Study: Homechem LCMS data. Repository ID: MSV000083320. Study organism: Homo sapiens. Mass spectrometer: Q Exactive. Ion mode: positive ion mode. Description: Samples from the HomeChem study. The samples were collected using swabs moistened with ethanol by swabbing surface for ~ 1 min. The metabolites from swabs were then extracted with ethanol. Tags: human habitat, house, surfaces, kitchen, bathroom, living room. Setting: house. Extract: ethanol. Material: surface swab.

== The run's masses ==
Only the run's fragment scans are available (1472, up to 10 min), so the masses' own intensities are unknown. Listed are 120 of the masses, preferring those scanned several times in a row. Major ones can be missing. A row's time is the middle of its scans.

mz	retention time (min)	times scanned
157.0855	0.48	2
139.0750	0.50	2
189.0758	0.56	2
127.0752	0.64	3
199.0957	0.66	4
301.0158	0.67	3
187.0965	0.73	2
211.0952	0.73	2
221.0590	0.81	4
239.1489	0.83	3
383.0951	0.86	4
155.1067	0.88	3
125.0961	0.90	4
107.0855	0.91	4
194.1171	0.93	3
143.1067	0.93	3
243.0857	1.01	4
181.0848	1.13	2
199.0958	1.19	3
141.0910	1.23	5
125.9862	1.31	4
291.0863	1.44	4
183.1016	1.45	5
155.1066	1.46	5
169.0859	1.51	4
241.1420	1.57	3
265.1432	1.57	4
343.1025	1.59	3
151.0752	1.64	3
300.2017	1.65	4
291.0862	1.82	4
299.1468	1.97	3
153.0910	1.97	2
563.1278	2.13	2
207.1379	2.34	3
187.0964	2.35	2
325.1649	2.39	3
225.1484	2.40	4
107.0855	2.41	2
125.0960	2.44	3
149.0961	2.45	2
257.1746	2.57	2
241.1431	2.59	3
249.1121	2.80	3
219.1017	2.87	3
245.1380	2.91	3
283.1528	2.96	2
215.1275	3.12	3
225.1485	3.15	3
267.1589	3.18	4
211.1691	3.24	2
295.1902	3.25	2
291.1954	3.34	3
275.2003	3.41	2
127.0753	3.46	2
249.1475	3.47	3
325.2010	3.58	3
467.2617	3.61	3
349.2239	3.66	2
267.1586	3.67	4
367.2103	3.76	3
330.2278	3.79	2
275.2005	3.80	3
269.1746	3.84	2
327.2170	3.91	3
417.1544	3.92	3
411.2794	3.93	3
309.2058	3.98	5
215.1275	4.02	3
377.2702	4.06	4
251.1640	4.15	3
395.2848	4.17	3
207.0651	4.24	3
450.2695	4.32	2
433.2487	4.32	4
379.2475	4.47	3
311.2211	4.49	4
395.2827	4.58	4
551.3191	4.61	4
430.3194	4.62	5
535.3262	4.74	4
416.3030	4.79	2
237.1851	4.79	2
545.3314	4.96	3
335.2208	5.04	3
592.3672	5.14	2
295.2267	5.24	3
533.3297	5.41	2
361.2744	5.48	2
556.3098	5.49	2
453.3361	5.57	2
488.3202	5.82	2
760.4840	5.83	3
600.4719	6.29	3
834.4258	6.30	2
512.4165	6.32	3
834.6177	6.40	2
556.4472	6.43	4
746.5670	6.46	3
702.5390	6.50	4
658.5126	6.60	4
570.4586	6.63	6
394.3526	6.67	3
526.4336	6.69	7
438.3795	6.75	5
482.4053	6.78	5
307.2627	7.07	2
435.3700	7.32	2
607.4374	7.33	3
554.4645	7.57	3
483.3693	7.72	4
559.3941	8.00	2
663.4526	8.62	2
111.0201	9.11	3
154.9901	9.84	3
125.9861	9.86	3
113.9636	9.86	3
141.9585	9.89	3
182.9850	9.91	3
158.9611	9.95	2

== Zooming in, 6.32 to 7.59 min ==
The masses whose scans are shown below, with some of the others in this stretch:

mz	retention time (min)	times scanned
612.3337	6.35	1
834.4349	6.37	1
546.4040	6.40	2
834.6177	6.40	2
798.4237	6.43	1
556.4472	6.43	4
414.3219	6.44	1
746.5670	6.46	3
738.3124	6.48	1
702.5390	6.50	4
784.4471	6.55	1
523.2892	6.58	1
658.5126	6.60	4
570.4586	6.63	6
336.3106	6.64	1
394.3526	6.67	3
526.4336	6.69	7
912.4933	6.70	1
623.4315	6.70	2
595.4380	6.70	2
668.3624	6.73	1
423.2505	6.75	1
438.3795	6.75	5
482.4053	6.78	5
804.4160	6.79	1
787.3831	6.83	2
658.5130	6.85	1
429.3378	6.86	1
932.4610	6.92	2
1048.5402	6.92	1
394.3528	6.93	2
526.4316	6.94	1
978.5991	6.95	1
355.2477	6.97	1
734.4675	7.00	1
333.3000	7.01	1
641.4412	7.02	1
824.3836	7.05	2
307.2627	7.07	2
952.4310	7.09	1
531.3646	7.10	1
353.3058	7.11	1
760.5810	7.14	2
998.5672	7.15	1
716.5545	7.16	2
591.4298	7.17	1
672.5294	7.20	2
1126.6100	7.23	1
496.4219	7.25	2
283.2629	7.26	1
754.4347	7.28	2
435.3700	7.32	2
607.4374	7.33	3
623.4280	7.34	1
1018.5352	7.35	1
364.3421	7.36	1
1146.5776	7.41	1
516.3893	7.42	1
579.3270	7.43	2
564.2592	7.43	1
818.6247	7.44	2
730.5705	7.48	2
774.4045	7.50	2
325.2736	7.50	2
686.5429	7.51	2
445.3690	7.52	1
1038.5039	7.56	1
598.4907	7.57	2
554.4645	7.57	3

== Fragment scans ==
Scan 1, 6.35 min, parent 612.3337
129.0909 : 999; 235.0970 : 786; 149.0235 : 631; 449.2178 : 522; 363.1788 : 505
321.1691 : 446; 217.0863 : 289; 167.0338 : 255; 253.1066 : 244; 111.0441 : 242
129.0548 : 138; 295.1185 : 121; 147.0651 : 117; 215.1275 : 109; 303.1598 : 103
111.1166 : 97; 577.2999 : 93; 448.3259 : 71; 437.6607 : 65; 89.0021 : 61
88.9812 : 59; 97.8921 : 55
Fragments with one fitting formula: 147.0651 C6H11O4+, 129.0909 C7H13O2+, 129.0548 C6H9O3+, 111.1166 C8H15+, 111.0441 C6H7O2+.

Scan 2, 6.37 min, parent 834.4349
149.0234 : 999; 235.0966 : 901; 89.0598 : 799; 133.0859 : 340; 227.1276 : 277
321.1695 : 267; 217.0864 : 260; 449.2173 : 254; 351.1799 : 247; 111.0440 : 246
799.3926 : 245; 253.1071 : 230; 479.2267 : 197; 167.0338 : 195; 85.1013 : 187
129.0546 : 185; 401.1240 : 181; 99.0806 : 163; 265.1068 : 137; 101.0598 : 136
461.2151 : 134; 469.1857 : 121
Fragments with one fitting formula: 133.0859 C6H13O3+, 129.0546 C6H9O3+, 111.0440 C6H7O2+, 101.0598 C5H9O2+, 99.0806 C6H11O+, 89.0598 C4H9O2+, 85.1013 C6H13+.

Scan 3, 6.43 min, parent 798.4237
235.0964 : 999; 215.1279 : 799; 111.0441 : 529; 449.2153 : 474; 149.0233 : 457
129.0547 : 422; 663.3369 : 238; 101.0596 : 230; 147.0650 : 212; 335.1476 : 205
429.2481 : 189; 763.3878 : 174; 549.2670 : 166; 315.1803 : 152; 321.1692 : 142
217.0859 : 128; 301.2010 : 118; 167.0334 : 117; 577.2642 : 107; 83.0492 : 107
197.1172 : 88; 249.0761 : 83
Precursor loses H2O + NH3 to 763.3878. Fragments with one fitting formula: 147.0650 C6H11O4+, 129.0547 C6H9O3+, 111.0441 C6H7O2+, 101.0596 C5H9O2+, 83.0492 C5H7O+.

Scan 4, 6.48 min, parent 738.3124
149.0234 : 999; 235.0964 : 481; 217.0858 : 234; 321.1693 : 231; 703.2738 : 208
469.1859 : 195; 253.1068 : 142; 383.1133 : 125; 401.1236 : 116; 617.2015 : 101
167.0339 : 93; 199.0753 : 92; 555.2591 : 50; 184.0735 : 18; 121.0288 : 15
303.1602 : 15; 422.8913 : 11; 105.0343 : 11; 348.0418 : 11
Precursor loses H2O + NH3 to 703.2738. Formula candidates: C39H48NO13+, score 0.58. Under C39H48NO13+: peaks explained: 703.2738 C39H43O12+, 555.2591 C31H39O9+, 469.1859 C26H29O8+, 401.1236 C21H21O8+, 383.1133 C21H19O7+, 321.1693 C18H25O5+, 253.1068 C13H17O5+, 235.0964 C13H15O4+, 217.0858 C13H13O3+, 199.0753 C13H11O2+, 167.0339 C8H7O4+, 149.0234 C8H5O3+.

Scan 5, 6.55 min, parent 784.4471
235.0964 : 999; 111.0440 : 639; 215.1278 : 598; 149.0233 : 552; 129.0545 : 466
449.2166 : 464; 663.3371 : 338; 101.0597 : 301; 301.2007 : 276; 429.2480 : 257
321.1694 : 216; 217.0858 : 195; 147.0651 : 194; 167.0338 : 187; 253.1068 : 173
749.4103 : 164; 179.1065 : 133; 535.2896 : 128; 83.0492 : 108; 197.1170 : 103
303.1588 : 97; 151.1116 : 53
Ion C40H66NO14+, likely [M+NH4]+ of C40H62O14; structure open. Confidence 0.76.
Peak formulas, by exact mass: m/z 83.0492 C5H7O+; m/z 101.0597 C5H9O2+; m/z 111.0440 C6H7O2+; m/z 129.0545 C6H9O3+; m/z 147.0651 C6H11O4+; m/z 149.0233 C8H5O3+; m/z 151.1116 C10H15O+; m/z 167.0338 C8H7O4+; m/z 179.1065 C11H15O2+; m/z 197.1170 C11H17O3+; m/z 215.1278 C11H19O4+; m/z 217.0858 C13H13O3+; m/z 235.0964 C13H15O4+; m/z 253.1068 C13H17O5+; m/z 301.2007 C16H29O5+; m/z 303.1588 C18H23O4+; m/z 321.1694 C18H25O5+; m/z 429.2480 C22H37O8+; m/z 449.2166 C24H33O8+; m/z 535.2896 C29H43O9+; m/z 749.4103 C40H61O13+ (H2O + NH3 lost)

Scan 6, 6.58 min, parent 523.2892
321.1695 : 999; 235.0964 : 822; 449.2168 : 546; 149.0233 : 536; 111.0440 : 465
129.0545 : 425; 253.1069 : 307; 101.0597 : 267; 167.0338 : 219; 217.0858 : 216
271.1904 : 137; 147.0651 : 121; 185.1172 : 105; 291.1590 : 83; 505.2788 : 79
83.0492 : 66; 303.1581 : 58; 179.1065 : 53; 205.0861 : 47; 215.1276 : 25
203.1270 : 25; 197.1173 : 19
Ion formula probably C28H43O9+. Confidence 0.78.
Peak formulas, by exact mass: m/z 83.0492 C5H7O+; m/z 101.0597 C5H9O2+; m/z 111.0440 C6H7O2+; m/z 129.0545 C6H9O3+; m/z 147.0651 C6H11O4+; m/z 149.0233 C8H5O3+; m/z 167.0338 C8H7O4+; m/z 179.1065 C11H15O2+; m/z 185.1172 C10H17O3+; m/z 205.0861 C12H13O3+; m/z 217.0858 C13H13O3+; m/z 235.0964 C13H15O4+; m/z 253.1069 C13H17O5+; m/z 271.1904 C15H27O4+; m/z 291.1590 C17H23O4+; m/z 303.1581 C18H23O4+; m/z 321.1695 C18H25O5+; m/z 449.2168 C24H33O8+ (C4H10O lost); m/z 505.2788 C28H41O8+ (H2O lost)

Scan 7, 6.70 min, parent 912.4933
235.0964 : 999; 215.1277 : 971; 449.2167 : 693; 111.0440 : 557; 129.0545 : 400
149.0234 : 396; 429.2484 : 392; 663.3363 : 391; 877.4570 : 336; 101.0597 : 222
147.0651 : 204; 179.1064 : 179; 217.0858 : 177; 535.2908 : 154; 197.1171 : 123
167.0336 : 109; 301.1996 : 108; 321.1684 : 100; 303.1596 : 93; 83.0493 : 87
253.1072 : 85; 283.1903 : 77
Precursor loses H2O + NH3 to 877.4570. Fragments with one fitting formula: 147.0651 C6H11O4+, 129.0545 C6H9O3+, 111.0440 C6H7O2+, 101.0597 C5H9O2+, 83.0493 C5H7O+.

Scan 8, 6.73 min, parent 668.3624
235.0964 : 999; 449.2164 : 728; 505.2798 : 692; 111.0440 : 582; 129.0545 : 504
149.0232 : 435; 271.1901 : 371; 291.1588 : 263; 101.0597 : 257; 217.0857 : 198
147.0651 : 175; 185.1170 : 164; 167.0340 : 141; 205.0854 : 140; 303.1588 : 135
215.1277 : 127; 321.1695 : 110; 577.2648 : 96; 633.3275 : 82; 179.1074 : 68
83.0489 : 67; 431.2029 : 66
Fragments with one fitting formula: 147.0651 C6H11O4+, 129.0545 C6H9O3+, 111.0440 C6H7O2+, 101.0597 C5H9O2+, 83.0489 C5H7O+. Formula candidates: C34H54NO12+, score 0.19.

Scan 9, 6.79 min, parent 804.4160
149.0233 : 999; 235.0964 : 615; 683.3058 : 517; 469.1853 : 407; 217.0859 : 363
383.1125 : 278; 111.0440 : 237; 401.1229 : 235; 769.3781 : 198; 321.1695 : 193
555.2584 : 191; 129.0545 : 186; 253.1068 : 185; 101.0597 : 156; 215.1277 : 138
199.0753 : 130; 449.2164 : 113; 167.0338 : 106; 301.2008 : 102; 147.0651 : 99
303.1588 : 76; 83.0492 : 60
Precursor loses H2O + NH3 to 769.3781. Fragments with one fitting formula: 147.0651 C6H11O4+, 129.0545 C6H9O3+, 111.0440 C6H7O2+, 101.0597 C5H9O2+, 83.0492 C5H7O+.

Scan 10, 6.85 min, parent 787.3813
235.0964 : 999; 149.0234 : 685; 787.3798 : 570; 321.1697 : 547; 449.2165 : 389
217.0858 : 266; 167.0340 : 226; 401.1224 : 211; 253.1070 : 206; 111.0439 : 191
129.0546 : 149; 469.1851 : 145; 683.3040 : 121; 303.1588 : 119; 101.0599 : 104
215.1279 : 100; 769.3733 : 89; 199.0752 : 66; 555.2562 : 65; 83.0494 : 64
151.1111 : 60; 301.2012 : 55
Fragments with one fitting formula: 129.0546 C6H9O3+, 111.0439 C6H7O2+, 101.0599 C5H9O2+, 83.0494 C5H7O+.

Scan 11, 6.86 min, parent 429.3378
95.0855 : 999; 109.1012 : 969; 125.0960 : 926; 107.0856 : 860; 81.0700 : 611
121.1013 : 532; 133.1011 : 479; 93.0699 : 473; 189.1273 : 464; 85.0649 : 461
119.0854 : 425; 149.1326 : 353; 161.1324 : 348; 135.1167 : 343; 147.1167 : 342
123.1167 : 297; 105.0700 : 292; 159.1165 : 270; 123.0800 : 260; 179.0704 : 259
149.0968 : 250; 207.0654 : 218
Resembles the [M+H-H2O]+ spectrum of Lithocholic acid (CC(CCC(=O)O)C1CCC2C3CCC4CC(O)CCC4(C)C3CCC12C, m/z 359.2945); the precursor differs by +C4H6O. 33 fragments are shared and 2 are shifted. Ion formula C28H45O3+. The link is tentative.
Peak formulas, by exact mass: m/z 81.0700 C6H9+; m/z 93.0699 C7H9+; m/z 95.0855 C7H11+; m/z 105.0700 C8H9+; m/z 107.0856 C8H11+; m/z 109.1012 C8H13+; m/z 119.0854 C9H11+; m/z 121.1013 C9H13+; m/z 123.1167 C9H15+; m/z 133.1011 C10H13+; m/z 135.1167 C10H15+; m/z 147.1167 C11H15+; m/z 149.0968 C10H13O+; m/z 149.1326 C11H17+; m/z 159.1165 C12H15+; m/z 161.1324 C12H17+; m/z 189.1273 C13H17O+

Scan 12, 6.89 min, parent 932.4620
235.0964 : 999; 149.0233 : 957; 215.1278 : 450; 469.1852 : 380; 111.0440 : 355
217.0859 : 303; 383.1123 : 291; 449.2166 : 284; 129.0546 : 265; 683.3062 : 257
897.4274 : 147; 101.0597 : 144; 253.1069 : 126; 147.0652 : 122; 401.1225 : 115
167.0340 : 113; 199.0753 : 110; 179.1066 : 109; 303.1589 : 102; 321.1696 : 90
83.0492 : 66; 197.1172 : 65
Fragments with one fitting formula: 147.0652 C6H11O4+, 129.0546 C6H9O3+, 111.0440 C6H7O2+, 101.0597 C5H9O2+, 83.0492 C5H7O+.

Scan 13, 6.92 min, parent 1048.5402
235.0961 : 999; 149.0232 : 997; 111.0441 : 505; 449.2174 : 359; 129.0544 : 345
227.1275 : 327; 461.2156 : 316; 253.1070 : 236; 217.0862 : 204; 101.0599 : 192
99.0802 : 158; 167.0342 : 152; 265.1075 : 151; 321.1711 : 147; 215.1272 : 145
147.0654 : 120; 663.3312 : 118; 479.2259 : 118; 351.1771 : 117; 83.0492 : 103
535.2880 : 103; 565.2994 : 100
Fragments with one fitting formula: 147.0654 C6H11O4+, 129.0544 C6H9O3+, 111.0441 C6H7O2+, 101.0599 C5H9O2+, 99.0802 C6H11O+, 83.0492 C5H7O+.

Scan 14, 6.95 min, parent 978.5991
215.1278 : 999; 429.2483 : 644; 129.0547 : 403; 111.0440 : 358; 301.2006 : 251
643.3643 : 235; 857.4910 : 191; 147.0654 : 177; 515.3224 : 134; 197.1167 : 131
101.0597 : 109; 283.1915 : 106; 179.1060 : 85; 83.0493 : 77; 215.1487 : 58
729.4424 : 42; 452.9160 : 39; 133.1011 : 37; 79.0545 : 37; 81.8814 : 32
Ion formula probably C49H88NO18+. Confidence 0.65.
Peak formulas, by exact mass: m/z 83.0493 C5H7O+; m/z 101.0597 C5H9O2+; m/z 111.0440 C6H7O2+; m/z 129.0547 C6H9O3+; m/z 147.0654 C6H11O4+; m/z 179.1060 C11H15O2+; m/z 197.1167 C11H17O3+; m/z 215.1278 C11H19O4+; m/z 301.2006 C16H29O5+; m/z 429.2483 C22H37O8+; m/z 515.3224 C27H47O9+; m/z 729.4424 C38H65O13+

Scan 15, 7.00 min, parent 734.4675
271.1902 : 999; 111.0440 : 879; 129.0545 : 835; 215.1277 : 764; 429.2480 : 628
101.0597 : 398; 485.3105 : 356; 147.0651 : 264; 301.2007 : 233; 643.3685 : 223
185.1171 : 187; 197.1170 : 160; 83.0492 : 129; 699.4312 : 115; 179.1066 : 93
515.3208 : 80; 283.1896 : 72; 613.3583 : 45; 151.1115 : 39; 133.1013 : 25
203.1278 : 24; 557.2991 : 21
Ion C37H68NO13+, likely [M+NH4]+ of C37H64O13; structure open. Confidence 0.99.
Peak formulas, by exact mass: m/z 83.0492 C5H7O+; m/z 101.0597 C5H9O2+; m/z 111.0440 C6H7O2+; m/z 129.0545 C6H9O3+; m/z 147.0651 C6H11O4+; m/z 179.1066 C11H15O2+; m/z 185.1171 C10H17O3+; m/z 197.1170 C11H17O3+; m/z 215.1277 C11H19O4+; m/z 271.1902 C15H27O4+; m/z 283.1896 C16H27O4+; m/z 301.2007 C16H29O5+; m/z 429.2480 C22H37O8+; m/z 485.3105 C26H45O8+; m/z 515.3208 C27H47O9+; m/z 699.4312 C37H63O12+ (H2O + NH3 lost)

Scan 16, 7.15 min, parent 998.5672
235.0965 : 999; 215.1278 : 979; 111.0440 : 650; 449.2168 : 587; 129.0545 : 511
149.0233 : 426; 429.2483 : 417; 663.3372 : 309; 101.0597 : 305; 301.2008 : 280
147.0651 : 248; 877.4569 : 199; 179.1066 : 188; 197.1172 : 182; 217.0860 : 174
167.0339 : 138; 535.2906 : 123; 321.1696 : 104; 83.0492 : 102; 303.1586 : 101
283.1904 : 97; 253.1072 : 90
Ion C51H84NO18+, likely [M+NH4]+ of C51H80O18; structure open. Confidence 0.76.
Peak formulas, by exact mass: m/z 83.0492 C5H7O+; m/z 101.0597 C5H9O2+; m/z 111.0440 C6H7O2+; m/z 129.0545 C6H9O3+; m/z 147.0651 C6H11O4+; m/z 149.0233 C8H5O3+; m/z 167.0339 C8H7O4+; m/z 179.1066 C11H15O2+; m/z 197.1172 C11H17O3+; m/z 215.1278 C11H19O4+; m/z 217.0860 C13H13O3+; m/z 235.0965 C13H15O4+; m/z 253.1072 C13H17O5+; m/z 283.1904 C16H27O4+; m/z 301.2008 C16H29O5+; m/z 303.1586 C18H23O4+; m/z 321.1696 C18H25O5+; m/z 429.2483 C22H37O8+; m/z 449.2168 C24H33O8+; m/z 663.3372 C35H51O12+

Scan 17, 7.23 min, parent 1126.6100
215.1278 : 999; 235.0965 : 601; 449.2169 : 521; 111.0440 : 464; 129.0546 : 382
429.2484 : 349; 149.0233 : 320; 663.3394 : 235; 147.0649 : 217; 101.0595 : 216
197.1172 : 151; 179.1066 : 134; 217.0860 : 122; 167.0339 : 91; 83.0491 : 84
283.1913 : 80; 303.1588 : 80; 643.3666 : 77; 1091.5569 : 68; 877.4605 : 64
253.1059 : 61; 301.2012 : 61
Fragments with one fitting formula: 147.0649 C6H11O4+, 129.0546 C6H9O3+, 111.0440 C6H7O2+, 101.0595 C5H9O2+, 83.0491 C5H7O+.

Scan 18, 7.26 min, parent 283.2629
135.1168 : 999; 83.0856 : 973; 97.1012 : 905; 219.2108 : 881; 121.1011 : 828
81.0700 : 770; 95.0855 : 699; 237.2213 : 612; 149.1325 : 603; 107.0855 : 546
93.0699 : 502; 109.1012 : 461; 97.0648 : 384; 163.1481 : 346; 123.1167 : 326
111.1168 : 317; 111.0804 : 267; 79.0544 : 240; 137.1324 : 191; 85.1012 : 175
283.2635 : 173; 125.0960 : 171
Ion formula C18H35O2+; adduct and structure open. Confidence 1.00.
Peak formulas, by exact mass: m/z 79.0544 C6H7+; m/z 81.0700 C6H9+; m/z 83.0856 C6H11+; m/z 85.1012 C6H13+; m/z 93.0699 C7H9+; m/z 95.0855 C7H11+; m/z 97.0648 C6H9O+; m/z 97.1012 C7H13+; m/z 107.0855 C8H11+; m/z 109.1012 C8H13+; m/z 111.0804 C7H11O+; m/z 111.1168 C8H15+; m/z 121.1011 C9H13+; m/z 123.1167 C9H15+; m/z 125.0960 C8H13O+; m/z 135.1168 C10H15+; m/z 137.1324 C10H17+; m/z 149.1325 C11H17+; m/z 219.2108 C16H27+; m/z 237.2213 C16H29O+ (C2H6O lost); m/z 283.2635 C18H35O2+ precursor

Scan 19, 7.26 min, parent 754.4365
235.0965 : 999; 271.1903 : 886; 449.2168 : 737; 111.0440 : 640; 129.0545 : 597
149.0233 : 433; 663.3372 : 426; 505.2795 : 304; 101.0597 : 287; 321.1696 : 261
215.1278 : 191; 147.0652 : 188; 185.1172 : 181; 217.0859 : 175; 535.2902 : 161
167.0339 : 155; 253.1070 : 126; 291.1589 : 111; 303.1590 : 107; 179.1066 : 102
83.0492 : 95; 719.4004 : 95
Formula candidates: C39H64NO13+, score 0.73. Under C39H64NO13+: peaks explained: 719.4004 C39H59O12+, 535.2902 C29H43O9+, 505.2795 C28H41O8+, 449.2168 C24H33O8+, 321.1696 C18H25O5+, 303.1590 C18H23O4+, 291.1589 C17H23O4+, 271.1903 C15H27O4+, 253.1070 C13H17O5+, 235.0965 C13H15O4+, 217.0859 C13H13O3+, 215.1278 C11H19O4+, 185.1172 C10H17O3+, 179.1066 C11H15O2+, 167.0339 C8H7O4+, 149.0233 C8H5O3+, 147.0652 C6H11O4+, 129.0545 C6H9O3+, 111.0440 C6H7O2+, 101.0597 C5H9O2+, 83.0492 C5H7O+.

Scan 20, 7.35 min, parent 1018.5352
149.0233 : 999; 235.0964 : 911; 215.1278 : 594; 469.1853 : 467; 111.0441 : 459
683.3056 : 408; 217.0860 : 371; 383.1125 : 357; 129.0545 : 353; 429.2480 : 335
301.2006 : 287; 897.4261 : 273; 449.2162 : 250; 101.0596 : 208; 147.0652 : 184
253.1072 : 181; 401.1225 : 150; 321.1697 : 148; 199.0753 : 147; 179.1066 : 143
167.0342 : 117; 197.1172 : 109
Fragments with one fitting formula: 147.0652 C6H11O4+, 129.0545 C6H9O3+, 111.0441 C6H7O2+, 101.0596 C5H9O2+.

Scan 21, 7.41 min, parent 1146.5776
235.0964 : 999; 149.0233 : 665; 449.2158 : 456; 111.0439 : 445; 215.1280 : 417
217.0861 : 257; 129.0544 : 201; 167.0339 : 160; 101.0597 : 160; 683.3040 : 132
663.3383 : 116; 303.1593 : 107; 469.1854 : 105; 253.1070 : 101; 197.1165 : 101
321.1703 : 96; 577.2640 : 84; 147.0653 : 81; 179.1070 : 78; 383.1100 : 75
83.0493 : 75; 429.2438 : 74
Fragments with one fitting formula: 147.0653 C6H11O4+, 129.0544 C6H9O3+, 111.0439 C6H7O2+, 101.0597 C5H9O2+, 83.0493 C5H7O+.

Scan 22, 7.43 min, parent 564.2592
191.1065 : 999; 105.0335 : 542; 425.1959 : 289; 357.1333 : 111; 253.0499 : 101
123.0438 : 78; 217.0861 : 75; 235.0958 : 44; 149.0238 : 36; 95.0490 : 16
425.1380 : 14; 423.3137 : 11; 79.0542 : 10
Ion C32H38NO8+, likely [M+NH4]+ of C32H34O8; structure open. Confidence 0.98.
Peak formulas, by exact mass: m/z 105.0335 C7H5O+; m/z 123.0438 C7H7O2+; m/z 191.1065 C12H15O2+; m/z 217.0861 C13H13O3+; m/z 235.0958 C13H15O4+; m/z 253.0499 C15H9O4+; m/z 357.1333 C20H21O6+; m/z 425.1959 C25H29O6+

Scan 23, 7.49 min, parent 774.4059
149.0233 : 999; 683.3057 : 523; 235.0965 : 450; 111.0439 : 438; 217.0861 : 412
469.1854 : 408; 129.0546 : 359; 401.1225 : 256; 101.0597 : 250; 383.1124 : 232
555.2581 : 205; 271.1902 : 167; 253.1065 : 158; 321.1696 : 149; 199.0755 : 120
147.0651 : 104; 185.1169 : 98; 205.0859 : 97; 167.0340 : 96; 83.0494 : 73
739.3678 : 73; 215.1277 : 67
Fragments with one fitting formula: 147.0651 C6H11O4+, 129.0546 C6H9O3+, 111.0439 C6H7O2+, 101.0597 C5H9O2+, 83.0494 C5H7O+.

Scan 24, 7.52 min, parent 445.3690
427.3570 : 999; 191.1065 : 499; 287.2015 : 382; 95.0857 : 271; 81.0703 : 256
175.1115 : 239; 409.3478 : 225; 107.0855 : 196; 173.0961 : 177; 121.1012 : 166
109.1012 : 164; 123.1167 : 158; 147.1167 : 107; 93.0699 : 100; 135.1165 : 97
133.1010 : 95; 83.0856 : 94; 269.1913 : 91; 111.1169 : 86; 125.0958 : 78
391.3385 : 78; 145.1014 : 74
Ion C29H49O3+, likely [M+H]+ of C29H48O3; structure open. Confidence 0.93.
Peak formulas, by exact mass: m/z 81.0703 C6H9+; m/z 83.0856 C6H11+; m/z 93.0699 C7H9+; m/z 95.0857 C7H11+; m/z 107.0855 C8H11+; m/z 109.1012 C8H13+; m/z 111.1169 C8H15+; m/z 121.1012 C9H13+; m/z 123.1167 C9H15+; m/z 125.0958 C8H13O+; m/z 133.1010 C10H13+; m/z 135.1165 C10H15+; m/z 145.1014 C11H13+; m/z 147.1167 C11H15+; m/z 173.0961 C12H13O+; m/z 175.1115 C12H15O+; m/z 191.1065 C12H15O2+; m/z 427.3570 C29H47O2+ (H2O lost)

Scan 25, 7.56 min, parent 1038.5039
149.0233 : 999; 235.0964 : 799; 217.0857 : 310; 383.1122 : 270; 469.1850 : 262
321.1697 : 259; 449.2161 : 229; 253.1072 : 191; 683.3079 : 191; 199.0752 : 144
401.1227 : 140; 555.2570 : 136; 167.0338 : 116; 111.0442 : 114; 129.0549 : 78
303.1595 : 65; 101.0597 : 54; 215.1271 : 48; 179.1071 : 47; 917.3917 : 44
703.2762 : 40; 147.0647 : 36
Fragments with one fitting formula: 129.0549 C6H9O3+, 111.0442 C6H7O2+, 101.0597 C5H9O2+.

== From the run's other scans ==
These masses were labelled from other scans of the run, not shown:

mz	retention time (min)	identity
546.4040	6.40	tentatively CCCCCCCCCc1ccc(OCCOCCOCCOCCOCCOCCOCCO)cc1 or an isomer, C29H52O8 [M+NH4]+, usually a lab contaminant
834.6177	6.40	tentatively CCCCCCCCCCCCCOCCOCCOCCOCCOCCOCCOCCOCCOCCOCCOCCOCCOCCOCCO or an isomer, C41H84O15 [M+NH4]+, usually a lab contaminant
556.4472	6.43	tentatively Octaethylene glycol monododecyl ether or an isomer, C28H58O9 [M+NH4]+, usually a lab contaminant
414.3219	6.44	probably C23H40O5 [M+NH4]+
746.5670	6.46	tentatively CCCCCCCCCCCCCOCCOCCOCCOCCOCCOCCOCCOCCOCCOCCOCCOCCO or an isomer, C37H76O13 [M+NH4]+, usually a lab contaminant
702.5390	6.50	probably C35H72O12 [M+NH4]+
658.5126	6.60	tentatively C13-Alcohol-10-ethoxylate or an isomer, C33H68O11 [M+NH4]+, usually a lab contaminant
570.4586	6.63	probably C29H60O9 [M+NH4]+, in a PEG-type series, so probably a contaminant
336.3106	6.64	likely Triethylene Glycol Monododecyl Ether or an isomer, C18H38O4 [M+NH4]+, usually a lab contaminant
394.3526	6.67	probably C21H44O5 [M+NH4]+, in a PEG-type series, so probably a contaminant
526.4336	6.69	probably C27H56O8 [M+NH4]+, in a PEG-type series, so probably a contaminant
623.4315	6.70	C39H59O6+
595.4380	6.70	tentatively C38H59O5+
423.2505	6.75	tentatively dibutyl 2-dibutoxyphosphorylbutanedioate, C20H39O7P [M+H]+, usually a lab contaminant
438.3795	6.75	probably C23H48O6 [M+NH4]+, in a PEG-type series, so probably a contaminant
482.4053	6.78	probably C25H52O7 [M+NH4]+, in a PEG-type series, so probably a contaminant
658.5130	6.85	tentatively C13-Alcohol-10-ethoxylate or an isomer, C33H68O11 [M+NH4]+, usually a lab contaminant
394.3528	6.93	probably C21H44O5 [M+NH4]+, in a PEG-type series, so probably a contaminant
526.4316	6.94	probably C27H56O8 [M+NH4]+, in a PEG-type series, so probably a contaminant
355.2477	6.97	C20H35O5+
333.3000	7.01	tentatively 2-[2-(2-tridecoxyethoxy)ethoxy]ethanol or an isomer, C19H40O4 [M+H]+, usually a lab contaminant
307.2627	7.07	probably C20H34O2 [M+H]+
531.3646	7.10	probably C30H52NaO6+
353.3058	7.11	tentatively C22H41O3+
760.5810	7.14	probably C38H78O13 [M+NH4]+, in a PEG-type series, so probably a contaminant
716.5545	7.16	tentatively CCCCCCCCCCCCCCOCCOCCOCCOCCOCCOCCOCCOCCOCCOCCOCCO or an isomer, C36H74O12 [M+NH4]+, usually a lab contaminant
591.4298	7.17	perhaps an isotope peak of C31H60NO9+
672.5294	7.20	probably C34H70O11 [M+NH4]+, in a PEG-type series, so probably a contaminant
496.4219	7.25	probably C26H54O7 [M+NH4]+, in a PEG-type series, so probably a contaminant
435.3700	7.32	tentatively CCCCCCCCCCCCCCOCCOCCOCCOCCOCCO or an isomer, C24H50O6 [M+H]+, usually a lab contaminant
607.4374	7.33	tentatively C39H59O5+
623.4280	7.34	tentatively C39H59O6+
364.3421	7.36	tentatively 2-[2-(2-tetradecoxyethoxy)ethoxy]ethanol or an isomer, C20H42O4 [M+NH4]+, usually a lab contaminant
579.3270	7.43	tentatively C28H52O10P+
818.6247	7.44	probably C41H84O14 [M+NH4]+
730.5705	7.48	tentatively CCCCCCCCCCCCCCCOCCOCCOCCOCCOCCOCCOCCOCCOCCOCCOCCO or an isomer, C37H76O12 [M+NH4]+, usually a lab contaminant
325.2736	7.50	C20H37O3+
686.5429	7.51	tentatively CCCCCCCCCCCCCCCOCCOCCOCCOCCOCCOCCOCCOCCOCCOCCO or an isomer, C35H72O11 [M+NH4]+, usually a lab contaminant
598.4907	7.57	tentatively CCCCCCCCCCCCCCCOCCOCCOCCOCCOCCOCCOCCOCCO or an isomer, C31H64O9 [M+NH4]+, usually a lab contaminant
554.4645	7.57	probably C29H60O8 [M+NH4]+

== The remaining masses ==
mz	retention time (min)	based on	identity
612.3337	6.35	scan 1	unassigned
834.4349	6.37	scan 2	unassigned
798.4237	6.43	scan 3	unassigned
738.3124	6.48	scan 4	unassigned
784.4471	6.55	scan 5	probably C40H62O14 [M+NH4]+
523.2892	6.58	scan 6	tentatively C28H43O9+
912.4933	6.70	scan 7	unassigned
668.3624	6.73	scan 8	unassigned
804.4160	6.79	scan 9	unassigned
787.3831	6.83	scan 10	unassigned
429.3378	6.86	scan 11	C28H45O3+
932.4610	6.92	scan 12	unassigned
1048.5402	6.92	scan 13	unassigned
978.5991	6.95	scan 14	tentatively C49H88NO18+
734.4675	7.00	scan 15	probably C37H64O13 [M+NH4]+
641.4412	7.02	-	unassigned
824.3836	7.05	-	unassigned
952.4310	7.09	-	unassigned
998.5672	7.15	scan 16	probably C51H80O18 [M+NH4]+
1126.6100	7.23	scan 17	unassigned
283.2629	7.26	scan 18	C18H35O2+
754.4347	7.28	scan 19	unassigned
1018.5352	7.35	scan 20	unassigned
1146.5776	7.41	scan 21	unassigned
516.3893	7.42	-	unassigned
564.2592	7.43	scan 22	probably C32H34O8 [M+NH4]+
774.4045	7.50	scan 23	unassigned
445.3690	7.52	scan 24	probably C29H48O3 [M+H]+
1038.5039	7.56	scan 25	unassigned